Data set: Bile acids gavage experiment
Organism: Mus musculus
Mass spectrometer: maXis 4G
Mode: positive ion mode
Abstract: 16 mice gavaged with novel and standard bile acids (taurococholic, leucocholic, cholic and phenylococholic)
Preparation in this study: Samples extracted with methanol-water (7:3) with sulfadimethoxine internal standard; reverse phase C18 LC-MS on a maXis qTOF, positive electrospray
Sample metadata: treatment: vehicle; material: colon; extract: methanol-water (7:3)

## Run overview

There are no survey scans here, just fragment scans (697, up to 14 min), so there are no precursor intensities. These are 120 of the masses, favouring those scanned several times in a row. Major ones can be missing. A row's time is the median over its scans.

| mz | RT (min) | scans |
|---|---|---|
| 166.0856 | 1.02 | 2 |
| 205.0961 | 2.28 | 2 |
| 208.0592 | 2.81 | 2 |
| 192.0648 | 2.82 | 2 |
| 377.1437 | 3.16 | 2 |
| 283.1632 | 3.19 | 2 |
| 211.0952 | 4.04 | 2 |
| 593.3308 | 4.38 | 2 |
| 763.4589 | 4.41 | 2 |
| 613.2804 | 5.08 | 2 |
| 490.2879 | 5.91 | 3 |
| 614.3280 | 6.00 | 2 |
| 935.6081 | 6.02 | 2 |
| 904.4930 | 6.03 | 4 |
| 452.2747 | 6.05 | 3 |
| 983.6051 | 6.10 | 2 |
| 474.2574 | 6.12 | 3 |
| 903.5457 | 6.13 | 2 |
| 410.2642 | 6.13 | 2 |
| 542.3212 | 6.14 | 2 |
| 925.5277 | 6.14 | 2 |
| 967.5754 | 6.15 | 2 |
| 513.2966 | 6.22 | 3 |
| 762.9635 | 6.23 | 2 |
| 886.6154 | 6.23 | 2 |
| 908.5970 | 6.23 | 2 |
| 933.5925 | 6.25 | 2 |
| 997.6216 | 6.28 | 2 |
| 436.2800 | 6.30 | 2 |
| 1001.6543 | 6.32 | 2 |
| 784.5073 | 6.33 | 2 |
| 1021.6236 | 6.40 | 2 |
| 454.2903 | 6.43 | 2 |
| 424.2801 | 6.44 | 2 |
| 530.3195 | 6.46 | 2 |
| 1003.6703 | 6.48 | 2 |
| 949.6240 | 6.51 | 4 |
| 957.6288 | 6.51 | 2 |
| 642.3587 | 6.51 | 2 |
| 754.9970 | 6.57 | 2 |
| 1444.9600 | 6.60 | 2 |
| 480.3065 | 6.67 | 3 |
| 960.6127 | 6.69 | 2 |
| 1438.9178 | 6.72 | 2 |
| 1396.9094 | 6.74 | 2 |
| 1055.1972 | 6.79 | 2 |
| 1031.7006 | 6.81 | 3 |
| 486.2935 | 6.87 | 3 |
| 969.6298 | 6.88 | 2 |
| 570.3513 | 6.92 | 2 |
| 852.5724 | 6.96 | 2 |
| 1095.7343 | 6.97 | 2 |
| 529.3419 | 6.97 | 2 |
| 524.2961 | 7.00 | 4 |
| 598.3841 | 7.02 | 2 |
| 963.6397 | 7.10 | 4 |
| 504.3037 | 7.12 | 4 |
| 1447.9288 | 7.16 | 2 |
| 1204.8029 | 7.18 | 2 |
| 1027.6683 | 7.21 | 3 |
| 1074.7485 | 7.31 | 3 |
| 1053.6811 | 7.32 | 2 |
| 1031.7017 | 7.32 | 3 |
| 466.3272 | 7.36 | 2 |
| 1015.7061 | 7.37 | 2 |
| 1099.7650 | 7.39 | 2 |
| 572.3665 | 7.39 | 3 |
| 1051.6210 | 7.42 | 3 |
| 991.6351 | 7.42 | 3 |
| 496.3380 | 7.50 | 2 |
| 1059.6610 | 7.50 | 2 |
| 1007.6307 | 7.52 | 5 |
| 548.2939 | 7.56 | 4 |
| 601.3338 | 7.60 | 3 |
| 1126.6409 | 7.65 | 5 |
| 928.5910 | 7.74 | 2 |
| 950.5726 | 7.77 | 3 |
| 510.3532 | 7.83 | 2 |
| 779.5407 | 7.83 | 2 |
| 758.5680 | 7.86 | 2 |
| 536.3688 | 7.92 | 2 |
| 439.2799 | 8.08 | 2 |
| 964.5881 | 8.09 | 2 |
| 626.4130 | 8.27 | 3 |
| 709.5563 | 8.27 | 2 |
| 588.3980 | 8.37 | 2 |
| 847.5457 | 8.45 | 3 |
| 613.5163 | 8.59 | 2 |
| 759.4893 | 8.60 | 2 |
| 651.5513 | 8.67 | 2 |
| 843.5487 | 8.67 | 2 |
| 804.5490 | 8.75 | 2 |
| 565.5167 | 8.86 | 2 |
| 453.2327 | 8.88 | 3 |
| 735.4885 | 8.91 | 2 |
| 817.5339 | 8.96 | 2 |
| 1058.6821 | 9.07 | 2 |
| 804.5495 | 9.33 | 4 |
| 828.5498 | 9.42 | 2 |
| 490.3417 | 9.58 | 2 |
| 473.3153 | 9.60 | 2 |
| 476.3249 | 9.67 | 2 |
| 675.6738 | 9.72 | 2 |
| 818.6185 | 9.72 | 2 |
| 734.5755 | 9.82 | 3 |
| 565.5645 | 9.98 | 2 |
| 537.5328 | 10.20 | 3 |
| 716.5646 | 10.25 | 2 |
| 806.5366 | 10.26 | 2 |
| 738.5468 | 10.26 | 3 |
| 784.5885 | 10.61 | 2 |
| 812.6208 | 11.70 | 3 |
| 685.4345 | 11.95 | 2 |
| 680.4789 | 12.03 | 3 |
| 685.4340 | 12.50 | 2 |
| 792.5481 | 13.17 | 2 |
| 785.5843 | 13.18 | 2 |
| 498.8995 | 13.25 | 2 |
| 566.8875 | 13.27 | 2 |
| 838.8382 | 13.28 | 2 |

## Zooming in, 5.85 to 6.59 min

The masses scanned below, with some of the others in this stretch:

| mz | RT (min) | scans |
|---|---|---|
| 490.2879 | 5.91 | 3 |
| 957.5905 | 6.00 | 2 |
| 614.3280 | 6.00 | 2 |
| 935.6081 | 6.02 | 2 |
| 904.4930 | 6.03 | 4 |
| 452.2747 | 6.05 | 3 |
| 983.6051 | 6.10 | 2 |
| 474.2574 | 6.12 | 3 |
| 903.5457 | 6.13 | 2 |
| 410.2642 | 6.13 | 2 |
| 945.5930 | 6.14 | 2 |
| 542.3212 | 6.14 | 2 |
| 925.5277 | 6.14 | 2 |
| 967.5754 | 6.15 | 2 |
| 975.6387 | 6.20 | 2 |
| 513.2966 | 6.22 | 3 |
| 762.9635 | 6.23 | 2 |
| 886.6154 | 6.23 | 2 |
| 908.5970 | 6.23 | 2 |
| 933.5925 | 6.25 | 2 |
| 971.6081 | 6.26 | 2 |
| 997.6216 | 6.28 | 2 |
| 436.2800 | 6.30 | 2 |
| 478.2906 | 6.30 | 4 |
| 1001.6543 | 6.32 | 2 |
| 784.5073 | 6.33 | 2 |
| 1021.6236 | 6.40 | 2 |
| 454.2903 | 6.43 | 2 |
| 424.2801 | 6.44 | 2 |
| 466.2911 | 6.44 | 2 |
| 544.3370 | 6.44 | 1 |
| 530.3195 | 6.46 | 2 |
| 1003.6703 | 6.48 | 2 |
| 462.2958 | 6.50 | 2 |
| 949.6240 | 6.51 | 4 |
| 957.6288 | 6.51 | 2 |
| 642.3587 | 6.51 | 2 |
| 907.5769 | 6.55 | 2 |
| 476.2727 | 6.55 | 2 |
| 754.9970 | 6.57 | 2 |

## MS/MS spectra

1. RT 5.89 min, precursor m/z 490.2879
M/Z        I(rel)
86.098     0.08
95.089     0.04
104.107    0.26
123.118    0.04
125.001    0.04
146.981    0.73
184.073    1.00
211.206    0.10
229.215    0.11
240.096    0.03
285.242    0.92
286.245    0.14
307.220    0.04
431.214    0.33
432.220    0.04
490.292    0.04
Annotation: Tentative: LPC 14:0 (C22H46NO7P, [M+Na]+). (lysophosphatidylcholine).
Assigned peaks:
m/z 104.107 C5H14NO+
m/z 146.981 C2H5NaO4P+
m/z 285.242 C17H33O3+
m/z 431.214 C19H37NaO7P+ loss of C3H9N
m/z 490.292 C22H46NNaO7P+ precursor

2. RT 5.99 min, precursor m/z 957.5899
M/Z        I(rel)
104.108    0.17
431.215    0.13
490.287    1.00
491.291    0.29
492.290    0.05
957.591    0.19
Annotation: The ion is C44H92N2NaO14P2+. Estimated probability 0.95. Class: Glycerophospholipids.
Assigned peaks:
m/z 104.108 C5H14NO+
m/z 957.591 C44H92N2NaO14P2+ precursor

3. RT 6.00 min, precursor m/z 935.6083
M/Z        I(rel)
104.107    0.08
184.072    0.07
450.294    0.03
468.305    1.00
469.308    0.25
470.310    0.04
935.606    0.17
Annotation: The ion is C44H93N2O14P2+. Estimated probability 0.98. Class: Glycerophospholipids.
Assigned peaks:
m/z 104.107 C5H14NO+
m/z 935.606 C44H93N2O14P2+ precursor

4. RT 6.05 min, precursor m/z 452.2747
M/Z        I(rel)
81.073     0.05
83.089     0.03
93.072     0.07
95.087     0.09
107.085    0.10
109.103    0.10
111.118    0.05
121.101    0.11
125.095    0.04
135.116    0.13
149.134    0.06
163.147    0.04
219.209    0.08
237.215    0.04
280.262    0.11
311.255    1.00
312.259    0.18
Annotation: LPE 16:1, C21H42NO7P, [M+H]+; lysophosphatidylethanolamine by its class-specific fragments.
Assigned peaks:
m/z 107.085 C8H11+
m/z 121.101 C9H13+
m/z 135.116 C10H15+
m/z 163.147 C12H19+
m/z 280.262 C18H34NO+

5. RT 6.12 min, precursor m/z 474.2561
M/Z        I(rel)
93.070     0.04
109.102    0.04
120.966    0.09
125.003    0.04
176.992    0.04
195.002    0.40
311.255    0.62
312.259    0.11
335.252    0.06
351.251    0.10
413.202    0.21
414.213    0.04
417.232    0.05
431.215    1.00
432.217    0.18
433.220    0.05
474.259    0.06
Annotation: Elutes with scan 4, and the two masses fit one molecule, C21H42NO7P, as [M+H]+ there and [M+Na]+ here. That would make the ion C21H42NNaO7P+.
Assigned peaks:
m/z 195.002 C3H9NaO6P+
m/z 311.255 C17H36NaO3+
m/z 351.251 C19H36NaO4+
m/z 431.215 C19H37NaO7P+ loss of C2H5N
m/z 474.259 C21H42NNaO7P+ precursor

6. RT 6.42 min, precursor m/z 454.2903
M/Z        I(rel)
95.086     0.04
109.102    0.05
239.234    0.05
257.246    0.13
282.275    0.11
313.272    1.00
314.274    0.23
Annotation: Lipid: LPE 16:0 (C21H44NO7P, [M+H]+).
Assigned peaks:
m/z 95.086 C7H11+
m/z 109.102 C8H13+
m/z 313.272 C19H37O3+

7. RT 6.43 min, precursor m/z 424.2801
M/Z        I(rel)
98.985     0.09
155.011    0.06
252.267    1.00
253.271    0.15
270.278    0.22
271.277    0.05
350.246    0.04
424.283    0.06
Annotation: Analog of LPE O-16:1; mass difference -14.0157, -CH2. That gives C20H42NO6P ([M+H]+). Suggests one CH2 fewer (demethylated form or lower homolog). Treat the relationship as a lead only.
Assigned peaks:
m/z 98.985 H4O4P+
m/z 155.011 C3H8O5P+
m/z 252.267 C17H34N+
m/z 270.278 C17H36NO+
m/z 424.283 C20H43NO6P+ precursor

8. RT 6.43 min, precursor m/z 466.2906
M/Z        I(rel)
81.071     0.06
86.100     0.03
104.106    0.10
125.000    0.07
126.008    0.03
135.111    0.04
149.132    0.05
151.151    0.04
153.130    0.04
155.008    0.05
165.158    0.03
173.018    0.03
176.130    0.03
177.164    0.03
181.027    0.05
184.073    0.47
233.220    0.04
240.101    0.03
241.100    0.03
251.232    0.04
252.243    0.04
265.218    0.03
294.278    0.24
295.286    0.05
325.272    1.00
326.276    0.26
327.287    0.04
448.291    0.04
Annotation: The ion is C22H45NO7P+. Estimated probability 1.00. Class: Glycerophospholipids.
Assigned peaks:
m/z 125.000 C2H6O4P+
m/z 149.132 C11H17+
m/z 294.278 C19H36NO+
m/z 325.272 C20H37O3+

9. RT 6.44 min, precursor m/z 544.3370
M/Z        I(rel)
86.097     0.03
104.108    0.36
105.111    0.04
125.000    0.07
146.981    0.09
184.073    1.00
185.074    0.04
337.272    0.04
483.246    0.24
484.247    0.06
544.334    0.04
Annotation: Probably LPC 20:4, C28H50NO7P, as [M+H]+. Estimated probability 0.73.
Assigned peaks:
m/z 104.108 C5H14NO+
m/z 125.000 C2H6O4P+
m/z 337.272 C21H37O3+
m/z 544.334 C28H51NO7P+ precursor

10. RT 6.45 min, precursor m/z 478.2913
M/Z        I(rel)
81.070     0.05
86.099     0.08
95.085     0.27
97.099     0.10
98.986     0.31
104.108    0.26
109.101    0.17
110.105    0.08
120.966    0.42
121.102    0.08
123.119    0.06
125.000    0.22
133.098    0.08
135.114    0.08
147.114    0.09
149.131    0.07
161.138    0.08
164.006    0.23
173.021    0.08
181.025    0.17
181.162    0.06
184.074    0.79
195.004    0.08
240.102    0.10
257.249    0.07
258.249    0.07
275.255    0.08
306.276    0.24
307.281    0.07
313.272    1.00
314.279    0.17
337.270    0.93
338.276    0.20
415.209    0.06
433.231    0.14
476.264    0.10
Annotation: The ion is C23H45NO7P+.

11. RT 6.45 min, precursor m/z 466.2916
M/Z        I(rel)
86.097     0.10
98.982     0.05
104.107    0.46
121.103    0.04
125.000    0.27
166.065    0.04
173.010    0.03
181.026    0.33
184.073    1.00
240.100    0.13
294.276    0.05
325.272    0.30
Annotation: The ion is C22H45NO7P+. Estimated probability 0.99. Class: Glycerophospholipids.
Assigned peaks:
m/z 86.097 C5H12N+
m/z 104.107 C5H14NO+
m/z 125.000 C2H6O4P+
m/z 181.026 C5H10O5P+
m/z 240.100 C8H19NO5P+
m/z 325.272 C20H37O3+

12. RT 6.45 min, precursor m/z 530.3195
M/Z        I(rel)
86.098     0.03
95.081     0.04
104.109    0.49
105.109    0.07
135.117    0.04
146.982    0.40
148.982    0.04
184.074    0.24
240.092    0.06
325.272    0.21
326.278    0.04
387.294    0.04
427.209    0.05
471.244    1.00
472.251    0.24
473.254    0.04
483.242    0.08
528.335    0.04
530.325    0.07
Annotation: The ion is C25H50NNaO7P+. A better scan would help confirm this.

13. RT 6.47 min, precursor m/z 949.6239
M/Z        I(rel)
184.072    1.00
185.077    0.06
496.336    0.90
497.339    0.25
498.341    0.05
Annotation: Ion formula probably C52H90N2O11P+. Another ion of the same compound would help confirm this.

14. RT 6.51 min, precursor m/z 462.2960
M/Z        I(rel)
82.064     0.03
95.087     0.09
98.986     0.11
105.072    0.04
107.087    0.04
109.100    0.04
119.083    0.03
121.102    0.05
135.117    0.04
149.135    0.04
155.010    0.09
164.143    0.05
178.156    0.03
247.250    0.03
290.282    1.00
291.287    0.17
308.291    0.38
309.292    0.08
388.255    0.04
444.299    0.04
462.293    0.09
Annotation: Ion formula probably C23H45NO6P+. A better scan would help confirm this.

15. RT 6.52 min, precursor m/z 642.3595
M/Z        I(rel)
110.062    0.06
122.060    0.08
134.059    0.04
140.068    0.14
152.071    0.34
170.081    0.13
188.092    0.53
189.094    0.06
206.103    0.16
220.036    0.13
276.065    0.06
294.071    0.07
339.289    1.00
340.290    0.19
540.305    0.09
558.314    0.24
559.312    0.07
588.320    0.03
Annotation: Low-mass fragments fit 152.071 C8H10NO2+, 122.060 C7H8NO+.

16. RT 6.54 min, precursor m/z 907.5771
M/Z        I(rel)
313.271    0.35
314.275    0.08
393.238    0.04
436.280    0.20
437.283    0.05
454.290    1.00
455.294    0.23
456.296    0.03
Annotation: The ion is C42H89N2O14P2+. Estimated probability 1.00. Class: Glycerophospholipids.
Assigned peaks:
m/z 436.280 C21H43NO6P+

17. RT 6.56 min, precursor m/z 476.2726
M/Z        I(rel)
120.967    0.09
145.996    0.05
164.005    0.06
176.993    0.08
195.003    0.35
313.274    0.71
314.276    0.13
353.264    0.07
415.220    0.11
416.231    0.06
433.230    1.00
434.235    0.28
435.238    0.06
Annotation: Tentative: LPE 16:0 (C21H44NO7P, [M+Na]+). (lysophosphatidylethanolamine).
Assigned peaks:
m/z 176.993 C3H7NaO5P+
m/z 195.003 C3H9NaO6P+
m/z 313.274 C19H37O3+
m/z 353.264 C19H38NaO4+
m/z 415.220 C19H37NaO6P+ loss of C2H7NO
m/z 433.230 C19H39NaO7P+ loss of C2H5N

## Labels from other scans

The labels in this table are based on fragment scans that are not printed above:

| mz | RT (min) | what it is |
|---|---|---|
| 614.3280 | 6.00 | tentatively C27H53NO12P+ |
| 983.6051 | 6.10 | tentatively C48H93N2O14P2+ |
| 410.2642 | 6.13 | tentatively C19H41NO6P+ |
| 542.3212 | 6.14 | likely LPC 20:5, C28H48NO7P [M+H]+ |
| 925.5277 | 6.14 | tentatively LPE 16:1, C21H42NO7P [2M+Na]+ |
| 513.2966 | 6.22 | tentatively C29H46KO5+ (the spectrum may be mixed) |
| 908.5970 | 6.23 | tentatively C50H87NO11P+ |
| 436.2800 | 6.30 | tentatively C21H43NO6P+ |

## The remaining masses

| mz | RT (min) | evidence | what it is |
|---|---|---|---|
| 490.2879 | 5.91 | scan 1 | tentatively LPC 14:0 or an isomer, C22H46NO7P [M+Na]+ |
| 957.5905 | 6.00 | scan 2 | C44H92N2NaO14P2+ |
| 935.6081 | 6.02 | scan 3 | C44H93N2O14P2+ |
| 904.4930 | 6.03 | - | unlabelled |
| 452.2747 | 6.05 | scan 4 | LPE 16:1, C21H42NO7P [M+H]+ |
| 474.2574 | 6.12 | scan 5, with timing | probably [M+Na]+ of the molecule that gives 452.2747 (LPE 16:1) |
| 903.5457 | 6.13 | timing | probably [2M+H]+ of the molecule that gives 925.5277 (tentatively LPE 16:1) |
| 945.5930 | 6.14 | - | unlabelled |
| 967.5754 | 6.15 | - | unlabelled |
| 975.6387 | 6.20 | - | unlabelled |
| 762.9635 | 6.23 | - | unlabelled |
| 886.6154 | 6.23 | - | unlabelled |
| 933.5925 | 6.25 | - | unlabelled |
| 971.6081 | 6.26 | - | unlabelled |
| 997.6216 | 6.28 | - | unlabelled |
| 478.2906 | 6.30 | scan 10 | probably C23H45NO7P+ |
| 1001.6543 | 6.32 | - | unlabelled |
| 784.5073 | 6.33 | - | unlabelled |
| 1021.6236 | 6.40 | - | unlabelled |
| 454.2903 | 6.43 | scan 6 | LPE 16:0, C21H44NO7P [M+H]+ |
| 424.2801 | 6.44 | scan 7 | probably C20H42NO6P [M+H]+ |
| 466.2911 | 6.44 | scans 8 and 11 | C22H45NO7P+ |
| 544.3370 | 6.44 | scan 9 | likely LPC 20:4, C28H50NO7P [M+H]+ |
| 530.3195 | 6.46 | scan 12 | probably C25H50NNaO7P+ |
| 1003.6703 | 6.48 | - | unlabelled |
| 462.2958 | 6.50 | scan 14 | tentatively C23H45NO6P+ |
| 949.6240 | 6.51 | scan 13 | tentatively C52H90N2O11P+ |
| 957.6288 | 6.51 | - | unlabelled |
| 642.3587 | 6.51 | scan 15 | unlabelled |
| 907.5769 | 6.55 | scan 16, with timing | probably [2M+H]+ of the molecule that gives 476.2727 (tentatively LPE 16:0 or an isomer) |
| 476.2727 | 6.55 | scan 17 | tentatively LPE 16:0 or an isomer, C21H44NO7P [M+Na]+ |
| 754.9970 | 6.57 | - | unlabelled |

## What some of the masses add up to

- At 6.05 min, 2 masses probably come from one molecule, LPE 16:1 (C21H42NO7P): 452.2747 [M+H]+ and 474.2574 [M+Na]+.
- At 6.14 min, 2 masses probably come from one molecule, tentatively LPE 16:1 (C21H42NO7P): 925.5277 [2M+Na]+ and 903.5457 [2M+H]+.
- At 6.55 min, 2 masses probably come from one molecule, tentatively LPE 16:0 or an isomer (C21H44NO7P): 476.2727 [M+Na]+ and 907.5769 [2M+H]+.